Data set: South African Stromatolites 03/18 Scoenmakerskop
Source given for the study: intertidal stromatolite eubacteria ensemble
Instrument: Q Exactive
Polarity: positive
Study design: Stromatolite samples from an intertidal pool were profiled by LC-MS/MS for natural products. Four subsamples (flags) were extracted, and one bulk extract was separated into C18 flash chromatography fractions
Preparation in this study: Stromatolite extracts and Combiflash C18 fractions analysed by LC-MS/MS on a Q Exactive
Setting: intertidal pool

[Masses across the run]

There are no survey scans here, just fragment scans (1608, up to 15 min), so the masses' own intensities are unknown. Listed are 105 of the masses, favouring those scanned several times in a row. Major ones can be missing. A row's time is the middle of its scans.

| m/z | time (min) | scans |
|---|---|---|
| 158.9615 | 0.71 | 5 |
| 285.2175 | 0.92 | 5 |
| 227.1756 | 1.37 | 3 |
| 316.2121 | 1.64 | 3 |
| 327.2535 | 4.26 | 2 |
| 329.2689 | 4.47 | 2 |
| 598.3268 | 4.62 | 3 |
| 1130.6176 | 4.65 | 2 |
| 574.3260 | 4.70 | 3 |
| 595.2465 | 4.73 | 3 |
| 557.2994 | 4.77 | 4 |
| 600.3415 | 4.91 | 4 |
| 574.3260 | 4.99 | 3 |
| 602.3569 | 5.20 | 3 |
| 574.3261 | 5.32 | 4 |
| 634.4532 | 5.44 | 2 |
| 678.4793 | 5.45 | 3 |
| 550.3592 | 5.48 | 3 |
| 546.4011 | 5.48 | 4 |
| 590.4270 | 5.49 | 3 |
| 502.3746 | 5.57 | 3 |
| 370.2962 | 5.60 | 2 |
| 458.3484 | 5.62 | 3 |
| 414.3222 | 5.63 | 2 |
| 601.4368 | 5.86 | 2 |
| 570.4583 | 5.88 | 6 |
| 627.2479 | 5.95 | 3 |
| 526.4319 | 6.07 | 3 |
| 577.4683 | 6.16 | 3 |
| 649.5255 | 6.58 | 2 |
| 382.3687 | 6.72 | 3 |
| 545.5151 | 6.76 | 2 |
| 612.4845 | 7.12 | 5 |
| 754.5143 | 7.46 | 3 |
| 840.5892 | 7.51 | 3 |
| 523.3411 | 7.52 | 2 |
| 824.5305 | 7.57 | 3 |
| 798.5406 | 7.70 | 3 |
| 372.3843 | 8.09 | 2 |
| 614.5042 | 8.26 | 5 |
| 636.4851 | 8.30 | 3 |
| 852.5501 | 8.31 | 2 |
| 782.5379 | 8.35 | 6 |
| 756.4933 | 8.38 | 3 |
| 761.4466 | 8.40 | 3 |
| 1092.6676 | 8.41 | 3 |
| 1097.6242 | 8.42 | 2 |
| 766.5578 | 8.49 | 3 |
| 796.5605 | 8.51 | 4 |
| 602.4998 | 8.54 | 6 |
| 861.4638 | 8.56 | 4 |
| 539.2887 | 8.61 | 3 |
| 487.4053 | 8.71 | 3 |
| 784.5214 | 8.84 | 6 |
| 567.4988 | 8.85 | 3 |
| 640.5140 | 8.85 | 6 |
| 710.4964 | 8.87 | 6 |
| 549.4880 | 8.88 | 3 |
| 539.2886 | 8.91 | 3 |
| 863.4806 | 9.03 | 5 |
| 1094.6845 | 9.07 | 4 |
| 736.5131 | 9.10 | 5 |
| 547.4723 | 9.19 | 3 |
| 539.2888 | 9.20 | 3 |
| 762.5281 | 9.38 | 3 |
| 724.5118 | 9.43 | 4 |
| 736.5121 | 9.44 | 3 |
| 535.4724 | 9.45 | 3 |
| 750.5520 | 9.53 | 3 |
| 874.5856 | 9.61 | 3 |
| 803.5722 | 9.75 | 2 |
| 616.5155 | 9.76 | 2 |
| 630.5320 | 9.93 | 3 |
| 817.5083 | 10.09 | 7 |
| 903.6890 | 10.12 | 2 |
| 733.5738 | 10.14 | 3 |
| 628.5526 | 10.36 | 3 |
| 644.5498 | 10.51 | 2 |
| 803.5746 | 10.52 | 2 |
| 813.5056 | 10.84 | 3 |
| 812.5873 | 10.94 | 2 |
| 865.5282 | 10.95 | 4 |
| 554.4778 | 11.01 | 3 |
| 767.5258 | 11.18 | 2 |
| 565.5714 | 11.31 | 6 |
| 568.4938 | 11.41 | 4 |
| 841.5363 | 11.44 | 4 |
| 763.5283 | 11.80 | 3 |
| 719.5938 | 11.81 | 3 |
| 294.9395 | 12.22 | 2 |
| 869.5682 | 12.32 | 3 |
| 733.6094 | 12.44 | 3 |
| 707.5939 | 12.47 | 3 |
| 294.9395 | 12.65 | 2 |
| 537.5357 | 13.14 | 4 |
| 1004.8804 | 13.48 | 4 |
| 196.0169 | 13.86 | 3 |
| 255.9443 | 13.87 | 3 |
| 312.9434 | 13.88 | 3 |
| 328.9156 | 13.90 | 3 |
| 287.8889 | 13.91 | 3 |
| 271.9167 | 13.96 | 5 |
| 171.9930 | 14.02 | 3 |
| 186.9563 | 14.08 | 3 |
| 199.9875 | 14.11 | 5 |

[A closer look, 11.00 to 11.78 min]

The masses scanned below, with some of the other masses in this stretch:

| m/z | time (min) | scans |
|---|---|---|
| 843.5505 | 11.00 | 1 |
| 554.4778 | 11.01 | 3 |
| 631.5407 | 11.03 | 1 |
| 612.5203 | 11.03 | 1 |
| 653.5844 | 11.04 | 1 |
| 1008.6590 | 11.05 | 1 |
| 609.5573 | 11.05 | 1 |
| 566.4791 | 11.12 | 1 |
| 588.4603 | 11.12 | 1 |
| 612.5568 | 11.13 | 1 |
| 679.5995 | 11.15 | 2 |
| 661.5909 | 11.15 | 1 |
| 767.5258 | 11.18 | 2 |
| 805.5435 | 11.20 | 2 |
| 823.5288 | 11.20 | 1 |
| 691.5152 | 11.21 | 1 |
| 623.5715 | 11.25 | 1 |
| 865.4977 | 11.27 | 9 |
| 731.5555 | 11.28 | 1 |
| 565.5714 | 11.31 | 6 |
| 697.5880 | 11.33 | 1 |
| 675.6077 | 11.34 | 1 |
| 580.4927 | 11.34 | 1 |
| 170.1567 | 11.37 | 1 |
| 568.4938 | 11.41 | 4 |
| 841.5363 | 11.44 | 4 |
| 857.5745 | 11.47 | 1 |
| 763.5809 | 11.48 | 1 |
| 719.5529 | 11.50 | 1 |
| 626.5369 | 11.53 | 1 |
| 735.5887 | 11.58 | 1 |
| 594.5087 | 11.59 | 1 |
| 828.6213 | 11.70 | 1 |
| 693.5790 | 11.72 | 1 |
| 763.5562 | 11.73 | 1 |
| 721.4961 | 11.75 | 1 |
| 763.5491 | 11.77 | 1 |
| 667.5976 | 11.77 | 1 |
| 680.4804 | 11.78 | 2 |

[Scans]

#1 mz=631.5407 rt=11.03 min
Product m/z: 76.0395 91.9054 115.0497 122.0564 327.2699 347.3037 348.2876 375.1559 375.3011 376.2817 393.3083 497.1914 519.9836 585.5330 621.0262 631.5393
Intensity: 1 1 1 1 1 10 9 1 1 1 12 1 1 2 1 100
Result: C37H72N2NaO4+; most likely C37H72N2O4 as [M+Na]+. No structure assigned. (p = 0.91). Class: Carboxylic acids and derivatives. This ion alone may not settle the call.
Peak assignments:
  76.0395: C2H6NO2+
  115.0497: C4H7N2O2+
  327.2699: C23H35O+
  347.3037: C20H40N2NaO+
  348.2876: C20H39NNaO2+
  376.2817: C21H39NNaO3+
  393.3083: C21H42N2NaO3+
  585.5330: C36H70N2NaO2+
  631.5393: precursor

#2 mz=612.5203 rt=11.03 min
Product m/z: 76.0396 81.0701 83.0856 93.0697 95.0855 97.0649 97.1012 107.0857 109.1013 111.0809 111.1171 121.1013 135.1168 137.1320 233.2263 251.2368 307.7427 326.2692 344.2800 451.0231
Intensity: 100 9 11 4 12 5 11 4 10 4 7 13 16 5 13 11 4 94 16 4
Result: Likely CC(C)CCCCCCCCCCCC(O)CC(=O)OC(CCCCCCCCCCCC(C)C)CC(=O)NCC(=O)O or a close isomer (C36H69NO6, [M+H]+). (p = 0.71). Class: Carboxylic acids and derivatives.
Peak assignments:
  76.0396: C2H6NO2+
  81.0701: C6H9+
  83.0856: C6H11+
  95.0855: C7H11+
  97.0649: C6H9O+
  97.1012: C7H13+
  107.0857: C8H11+
  109.1013: C8H13+
  111.1171: C8H15+
  121.1013: C9H13+
  135.1168: C10H15+
  137.1320: C10H17+
  233.2263: C17H29+
  251.2368: C17H31O+
  326.2692: C19H36NO3+
  344.2800: C19H38NO4+

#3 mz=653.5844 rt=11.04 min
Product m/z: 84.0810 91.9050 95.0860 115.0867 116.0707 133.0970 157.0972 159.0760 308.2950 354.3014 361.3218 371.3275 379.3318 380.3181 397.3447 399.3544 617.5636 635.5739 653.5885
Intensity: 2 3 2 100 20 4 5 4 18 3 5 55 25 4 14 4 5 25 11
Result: C39H77N2O5+; most likely C39H76N2O5 as [M+H]+. No structure assigned. (p = 0.91). Class: Carboxylic acids and derivatives.
Peak assignments:
  115.0867: C5H11N2O+
  116.0707: C5H10NO2+
  133.0970: C5H13N2O2+
  157.0972: C7H13N2O2+
  308.2950: C20H38NO+
  371.3275: C21H43N2O3+
  379.3318: C23H43N2O2+
  380.3181: C23H42NO3+
  397.3447: C23H45N2O3+
  617.5636: C39H73N2O3+
  635.5739: C39H75N2O4+
  653.5885: precursor

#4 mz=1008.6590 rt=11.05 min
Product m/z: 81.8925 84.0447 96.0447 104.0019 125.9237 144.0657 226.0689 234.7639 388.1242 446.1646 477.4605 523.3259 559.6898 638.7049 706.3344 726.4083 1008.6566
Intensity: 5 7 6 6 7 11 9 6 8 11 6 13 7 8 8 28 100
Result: Low-mass fragments fit 144.0657 C6H10NO3+, 96.0447 C5H6NO+, 84.0447 C4H6NO+. Formula: undetermined. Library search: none.

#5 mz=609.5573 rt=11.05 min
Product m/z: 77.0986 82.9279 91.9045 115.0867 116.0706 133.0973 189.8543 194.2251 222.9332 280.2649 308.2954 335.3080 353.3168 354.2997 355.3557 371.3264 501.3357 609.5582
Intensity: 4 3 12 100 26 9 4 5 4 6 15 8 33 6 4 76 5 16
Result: Appears at about the same time as scan 1, and the two masses fit one molecule, C37H72N2O4, as [M+Na]+ there and [M+H]+ here. The ion is then C37H73N2O4+.
Chance of each structure for C37H72N2O4 [M+H]+:
  2,5-bis(hexadecanoylamino)pentanoic acid, CCCCCCCCCCCCCCCC(=O)NCCCC(NC(=O)CCCCCCCCCCCCCCC)C(=O)O, p=38%
  5-amino-2-[di(hexadecanoyl)amino]pentanoic acid, CCCCCCCCCCCCCCCC(=O)N(C(=O)CCCCCCCCCCCCCCC)C(CCCN)C(=O)O, p=31%
  other, p=31%
Peak assignments:
  115.0867: C5H11N2O+
  116.0706: C5H10NO2+
  133.0973: C5H13N2O2+
  280.2649: C18H34NO+
  308.2954: C20H38NO+
  353.3168: C21H41N2O2+
  354.2997: C21H40NO3+
  371.3264: C21H43N2O3+
  609.5582: precursor

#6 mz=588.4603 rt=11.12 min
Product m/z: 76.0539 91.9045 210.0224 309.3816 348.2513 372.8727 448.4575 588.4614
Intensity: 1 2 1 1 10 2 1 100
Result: C34H63NNaO5+; most likely C34H63NO5 as [M+Na]+. No structure assigned. (p = 0.92). Class: Carboxylic acids and derivatives. This ion alone may not settle the call.
Peak assignments:
  348.2513: C19H35NNaO3+
  588.4614: precursor

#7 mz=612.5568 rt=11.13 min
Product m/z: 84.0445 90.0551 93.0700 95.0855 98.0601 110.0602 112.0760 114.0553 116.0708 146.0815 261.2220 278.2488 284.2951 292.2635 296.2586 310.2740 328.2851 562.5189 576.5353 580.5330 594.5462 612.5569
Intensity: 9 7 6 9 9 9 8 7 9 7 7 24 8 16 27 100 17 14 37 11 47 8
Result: C37H74NO5+; most likely C37H73NO5 as [M+H]+. No structure assigned. (p = 0.99).
Peak assignments:
  84.0445: C4H6NO+
  90.0551: C3H8NO2+
  93.0700: C7H9+
  95.0855: C7H11+
  98.0601: C5H8NO+
  110.0602: C6H8NO+
  112.0760: C6H10NO+
  114.0553: C5H8NO2+
  116.0708: C5H10NO2+
  146.0815: C6H12NO3+
  261.2220: C18H29O+
  278.2488: C18H32NO+
  284.2951: C18H38NO+
  292.2635: C19H34NO+
  296.2586: C18H34NO2+
  310.2740: C19H36NO2+
  328.2851: C19H38NO3+
  562.5189: C36H68NO3+
  576.5353: C37H70NO3+
  580.5330: C36H70NO4+
  594.5462: C37H72NO4+
  612.5569: precursor

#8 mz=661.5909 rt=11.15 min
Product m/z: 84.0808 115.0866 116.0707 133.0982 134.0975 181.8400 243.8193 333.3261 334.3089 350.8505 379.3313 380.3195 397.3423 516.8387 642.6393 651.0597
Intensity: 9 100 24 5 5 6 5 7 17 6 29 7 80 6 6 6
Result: C41H77N2O4+; most likely C41H76N2O4 as [M+H]+. No structure assigned. (p = 0.91).
Chance of each structure for C41H76N2O4 [M+H]+:
  CCCCCCCCC=CCCCCCCCC(=O)N(C(=O)CCCCCCCC=CCCCCCCCC)C(CCCN)C(=O)O (in silico), p=9%
  CCCCCCCCC=CCCCCCCCC(=O)NCCCC(NC(=O)CCCCCCCC=CCCCCCCCC)C(=O)O (in silico), p=6%
  other, p=85%
Peak assignments:
  84.0808: C5H10N+
  115.0866: C5H11N2O+
  116.0707: C5H10NO2+
  133.0982: C5H13N2O2+
  134.0975: C9H12N+
  333.3261: C22H41N2+
  379.3313: C23H43N2O2+
  397.3423: C23H45N2O3+

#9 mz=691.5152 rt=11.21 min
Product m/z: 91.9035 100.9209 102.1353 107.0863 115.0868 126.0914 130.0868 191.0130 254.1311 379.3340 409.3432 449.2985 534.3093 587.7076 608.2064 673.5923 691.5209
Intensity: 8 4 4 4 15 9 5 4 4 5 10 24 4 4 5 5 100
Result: Low-mass fragments fit 130.0868 C6H12NO2+, 126.0914 C7H12NO+, 115.0868 C5H11N2O+, 107.0863 C8H11+. Formula: undetermined. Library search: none.

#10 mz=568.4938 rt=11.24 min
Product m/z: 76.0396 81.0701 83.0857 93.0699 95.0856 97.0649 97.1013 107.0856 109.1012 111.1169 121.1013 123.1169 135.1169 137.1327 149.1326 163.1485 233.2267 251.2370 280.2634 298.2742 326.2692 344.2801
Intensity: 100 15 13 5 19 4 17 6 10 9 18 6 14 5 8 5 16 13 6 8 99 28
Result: Composition C34H66NO5+; not identified further. (p = 1.00). Class: Carboxylic acids and derivatives.
Peak assignments:
  76.0396: C2H6NO2+
  81.0701: C6H9+
  83.0857: C6H11+
  93.0699: C7H9+
  95.0856: C7H11+
  97.0649: C6H9O+
  97.1013: C7H13+
  107.0856: C8H11+
  109.1012: C8H13+
  111.1169: C8H15+
  121.1013: C9H13+
  123.1169: C9H15+
  135.1169: C10H15+
  137.1327: C10H17+
  149.1326: C11H17+
  163.1485: C12H19+
  233.2267: C17H29+
  251.2370: C17H31O+
  280.2634: C18H34NO+
  298.2742: C18H36NO2+
  326.2692: C19H36NO3+
  344.2801: C19H38NO4+

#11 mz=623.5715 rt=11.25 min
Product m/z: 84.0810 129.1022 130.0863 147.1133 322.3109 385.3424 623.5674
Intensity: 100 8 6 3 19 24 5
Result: Likely 2,6-bis(hexadecanoylamino)hexanoic acid, CCCCCCCCCCCCCCCC(=O)NCCCCC(NC(=O)CCCCCCCCCCCCCCC)C(=O)O or a close isomer (C38H74N2O4, [M+H]+). (p = 0.72). Class: Carboxylic acids and derivatives.
Peak assignments:
  84.0810: C5H10N+
  129.1022: C6H13N2O+
  130.0863: C6H12NO2+
  322.3109: C21H40NO+
  385.3424: C22H45N2O3+
  623.5674: precursor

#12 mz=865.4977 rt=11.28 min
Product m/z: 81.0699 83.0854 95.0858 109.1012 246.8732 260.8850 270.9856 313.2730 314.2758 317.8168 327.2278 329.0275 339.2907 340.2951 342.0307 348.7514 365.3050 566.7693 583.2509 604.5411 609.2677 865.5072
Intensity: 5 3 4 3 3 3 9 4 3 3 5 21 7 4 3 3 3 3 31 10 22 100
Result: Low-mass fragments fit 109.1012 C8H13+, 95.0858 C7H11+, 83.0854 C6H11+, 81.0699 C6H9+. Formula: undetermined. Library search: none.

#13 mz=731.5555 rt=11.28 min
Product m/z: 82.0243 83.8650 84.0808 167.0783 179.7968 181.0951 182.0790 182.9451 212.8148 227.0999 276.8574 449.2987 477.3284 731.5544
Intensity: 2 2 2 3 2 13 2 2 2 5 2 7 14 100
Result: Low-mass fragments fit 84.0808 C5H10N+. Formula candidates: C41H76N2NaO7+, score 0.08. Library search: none.

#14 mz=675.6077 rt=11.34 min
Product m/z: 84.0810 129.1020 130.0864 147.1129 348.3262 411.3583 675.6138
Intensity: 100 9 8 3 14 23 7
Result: Low-mass fragments fit 130.0864 C6H12NO2+, 84.0810 C5H10N+. Formula: undetermined. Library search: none.

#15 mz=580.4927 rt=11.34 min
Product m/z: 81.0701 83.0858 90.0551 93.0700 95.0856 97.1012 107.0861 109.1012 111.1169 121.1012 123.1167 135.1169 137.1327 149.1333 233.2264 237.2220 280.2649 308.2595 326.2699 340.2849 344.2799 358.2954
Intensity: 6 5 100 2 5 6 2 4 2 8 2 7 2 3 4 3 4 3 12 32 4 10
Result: C35H66NO5+; most likely C35H65NO5 as [M+H]+. No structure assigned. (p = 0.99). Class: Carboxylic acids and derivatives.
Chance of each structure for C35H65NO5 [M+H]+:
  COC(=O)CNC(=O)CC(CCCCCCCCCCCC(C)C)OC(=O)CCC=CCCCCCCCC(C)C, p=46%
  other, p=54%
Peak assignments:
  81.0701: C6H9+
  83.0858: C6H11+
  90.0551: C3H8NO2+
  95.0856: C7H11+
  97.1012: C7H13+
  109.1012: C8H13+
  121.1012: C9H13+
  135.1169: C10H15+
  233.2264: C17H29+
  280.2649: C18H34NO+
  326.2699: C19H36NO3+
  340.2849: C20H38NO3+
  358.2954: C20H40NO4+

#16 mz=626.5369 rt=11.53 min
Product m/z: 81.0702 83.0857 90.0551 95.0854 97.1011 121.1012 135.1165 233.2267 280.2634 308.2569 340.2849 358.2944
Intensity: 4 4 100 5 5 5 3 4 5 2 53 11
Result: Best ion formula, uncertain: C37H72NO6+. (p = 0.89). Class: Carboxylic acids and derivatives.
Peak assignments:
  81.0702: C6H9+
  90.0551: C3H8NO2+
  95.0854: C7H11+
  97.1011: C7H13+
  121.1012: C9H13+
  233.2267: C17H29+
  280.2634: C18H34NO+
  340.2849: C20H38NO3+
  358.2944: C20H40NO4+

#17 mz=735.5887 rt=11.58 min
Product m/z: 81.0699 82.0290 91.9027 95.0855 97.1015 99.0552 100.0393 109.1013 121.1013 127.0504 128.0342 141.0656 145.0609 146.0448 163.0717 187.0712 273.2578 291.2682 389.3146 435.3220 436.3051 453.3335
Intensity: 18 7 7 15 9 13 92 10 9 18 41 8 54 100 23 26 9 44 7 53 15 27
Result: Best ion formula, uncertain: C43H79N2O7+. (p = 0.55).
Peak assignments:
  81.0699: C6H9+
  82.0290: C4H4NO+
  95.0855: C7H11+
  97.1015: C7H13+
  99.0552: C4H7N2O+
  100.0393: C4H6NO2+
  109.1013: C8H13+
  121.1013: C9H13+
  127.0504: C5H7N2O2+
  128.0342: C5H6NO3+
  141.0656: C6H9N2O2+
  145.0609: C5H9N2O3+
  146.0448: C5H8NO4+
  163.0717: C5H11N2O4+
  187.0712: C7H11N2O4+
  273.2578: C20H33+
  291.2682: C20H35O+
  435.3220: C25H43N2O4+
  436.3051: C25H42NO5+
  453.3335: C25H45N2O5+

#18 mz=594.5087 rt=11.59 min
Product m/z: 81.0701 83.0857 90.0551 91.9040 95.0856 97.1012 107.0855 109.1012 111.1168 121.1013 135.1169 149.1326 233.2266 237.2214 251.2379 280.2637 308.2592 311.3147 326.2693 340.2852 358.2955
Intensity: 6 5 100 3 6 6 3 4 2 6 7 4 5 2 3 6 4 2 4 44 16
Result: C36H68NO5+; most likely C36H67NO5 as [M+H]+. No structure assigned. (p = 0.98). Class: Carboxylic acids and derivatives.
Chance of each structure for C36H67NO5 [M+H]+:
  COC(=O)CNC(=O)CC(CCCCCCCCCCCC(C)C)OC(=O)CCC=CCCCCCCCCC(C)C (in silico), p=19%
  other, p=81%
Peak assignments:
  81.0701: C6H9+
  83.0857: C6H11+
  90.0551: C3H8NO2+
  95.0856: C7H11+
  97.1012: C7H13+
  109.1012: C8H13+
  121.1013: C9H13+
  135.1169: C10H15+
  233.2266: C17H29+
  280.2637: C18H34NO+
  308.2592: C19H34NO2+
  340.2852: C20H38NO3+
  358.2955: C20H40NO4+

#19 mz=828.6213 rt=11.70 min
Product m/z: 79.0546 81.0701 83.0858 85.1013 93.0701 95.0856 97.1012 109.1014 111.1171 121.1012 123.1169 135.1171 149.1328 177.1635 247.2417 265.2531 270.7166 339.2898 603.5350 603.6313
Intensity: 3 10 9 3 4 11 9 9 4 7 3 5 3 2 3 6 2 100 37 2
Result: Low-mass fragments fit 135.1171 C10H15+, 121.1012 C9H13+, 109.1014 C8H13+, 97.1012 C7H13+, 95.0856 C7H11+, 83.0858 C6H11+, 81.0701 C6H9+. Formula: undetermined. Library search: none.

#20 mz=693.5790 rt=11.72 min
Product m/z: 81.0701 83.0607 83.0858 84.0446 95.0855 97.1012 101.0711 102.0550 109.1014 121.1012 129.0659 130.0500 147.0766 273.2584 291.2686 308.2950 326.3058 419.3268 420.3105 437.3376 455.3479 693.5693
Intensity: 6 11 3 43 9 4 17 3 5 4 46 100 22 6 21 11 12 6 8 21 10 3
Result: Low-mass fragments fit 147.0766 C5H11N2O3+, 130.0500 C5H8NO3+, 129.0659 C5H9N2O2+, 101.0711 C4H9N2O+, 95.0855 C7H11+, 84.0446 C4H6NO+, 83.0607 C4H7N2+, 81.0701 C6H9+. Formula: undetermined. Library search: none.

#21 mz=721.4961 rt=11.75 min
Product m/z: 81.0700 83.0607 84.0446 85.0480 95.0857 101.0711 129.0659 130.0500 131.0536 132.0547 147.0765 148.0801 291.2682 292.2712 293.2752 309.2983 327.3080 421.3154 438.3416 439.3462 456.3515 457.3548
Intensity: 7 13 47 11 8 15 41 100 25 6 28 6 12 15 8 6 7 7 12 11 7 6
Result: Low-mass fragments fit 147.0765 C5H11N2O3+, 130.0500 C5H8NO3+, 129.0659 C5H9N2O2+, 101.0711 C4H9N2O+, 95.0857 C7H11+, 84.0446 C4H6NO+, 83.0607 C4H7N2+, 81.0700 C6H9+. Formula: undetermined. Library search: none.

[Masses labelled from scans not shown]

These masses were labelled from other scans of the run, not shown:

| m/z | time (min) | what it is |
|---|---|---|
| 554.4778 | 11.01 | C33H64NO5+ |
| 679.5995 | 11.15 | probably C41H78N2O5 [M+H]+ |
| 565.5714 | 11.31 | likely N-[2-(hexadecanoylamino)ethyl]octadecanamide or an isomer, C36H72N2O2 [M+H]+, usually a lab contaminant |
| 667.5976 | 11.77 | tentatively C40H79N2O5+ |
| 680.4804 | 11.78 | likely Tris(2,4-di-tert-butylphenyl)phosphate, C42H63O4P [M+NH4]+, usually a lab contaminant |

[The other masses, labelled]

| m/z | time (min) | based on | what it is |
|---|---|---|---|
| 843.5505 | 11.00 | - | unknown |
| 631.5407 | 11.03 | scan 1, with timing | probably [M+Na]+ of the molecule that gives 609.5573 (C37H72N2O4) |
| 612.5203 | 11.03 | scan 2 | likely CC(C)CCCCCCCCCCCC(O)CC(=O)OC(CCCCCCCCCCCC(C)C)CC(=O)NCC(=O)O or an isomer, C36H69NO6 [M+H]+ |
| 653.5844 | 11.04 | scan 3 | probably C39H76N2O5 [M+H]+ |
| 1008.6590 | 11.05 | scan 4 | unknown |
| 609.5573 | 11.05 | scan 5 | probably C37H72N2O4 [M+H]+ |
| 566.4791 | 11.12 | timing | probably [M+H]+ of the molecule that gives 588.4603 (C34H63NO5) |
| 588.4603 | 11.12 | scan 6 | probably C34H63NO5 [M+Na]+ |
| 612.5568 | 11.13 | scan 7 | probably C37H73NO5 [M+H]+ |
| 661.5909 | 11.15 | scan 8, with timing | probably [M+H-H2O]+ of the molecule that gives 679.5995 (C41H78N2O5) |
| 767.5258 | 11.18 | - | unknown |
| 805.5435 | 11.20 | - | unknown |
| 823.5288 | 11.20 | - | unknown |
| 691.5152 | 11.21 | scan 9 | unknown |
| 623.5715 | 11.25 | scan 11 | likely 2,6-bis(hexadecanoylamino)hexanoic acid or an isomer, C38H74N2O4 [M+H]+ |
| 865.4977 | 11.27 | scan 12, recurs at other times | unknown (perhaps background, or a peak's tail) |
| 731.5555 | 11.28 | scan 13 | unknown |
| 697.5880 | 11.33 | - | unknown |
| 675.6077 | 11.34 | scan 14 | unknown |
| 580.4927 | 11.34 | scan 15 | probably C35H65NO5 [M+H]+ |
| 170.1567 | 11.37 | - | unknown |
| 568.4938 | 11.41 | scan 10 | C34H66NO5+ |
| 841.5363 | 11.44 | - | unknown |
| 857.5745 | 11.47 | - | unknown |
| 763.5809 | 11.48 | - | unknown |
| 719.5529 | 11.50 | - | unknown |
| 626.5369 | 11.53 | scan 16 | tentatively C37H72NO6+ |
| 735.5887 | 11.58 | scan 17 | tentatively C43H79N2O7+ |
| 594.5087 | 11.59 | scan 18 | probably C36H67NO5 [M+H]+ |
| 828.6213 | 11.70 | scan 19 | unknown |
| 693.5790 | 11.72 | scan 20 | unknown |
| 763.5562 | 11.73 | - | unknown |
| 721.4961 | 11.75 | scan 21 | unknown |
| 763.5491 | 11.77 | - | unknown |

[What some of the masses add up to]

- At 11.05 min, 2 masses probably come from one molecule, C37H72N2O4: 609.5573 [M+H]+ and 631.5407 [M+Na]+.
- At 11.12 min, 2 masses probably come from one molecule, C34H63NO5: 588.4603 [M+Na]+ and 566.4791 [M+H]+.
- At 11.15 min, 2 masses probably come from one molecule, C41H78N2O5: 679.5995 [M+H]+ and 661.5909 [M+H-H2O]+.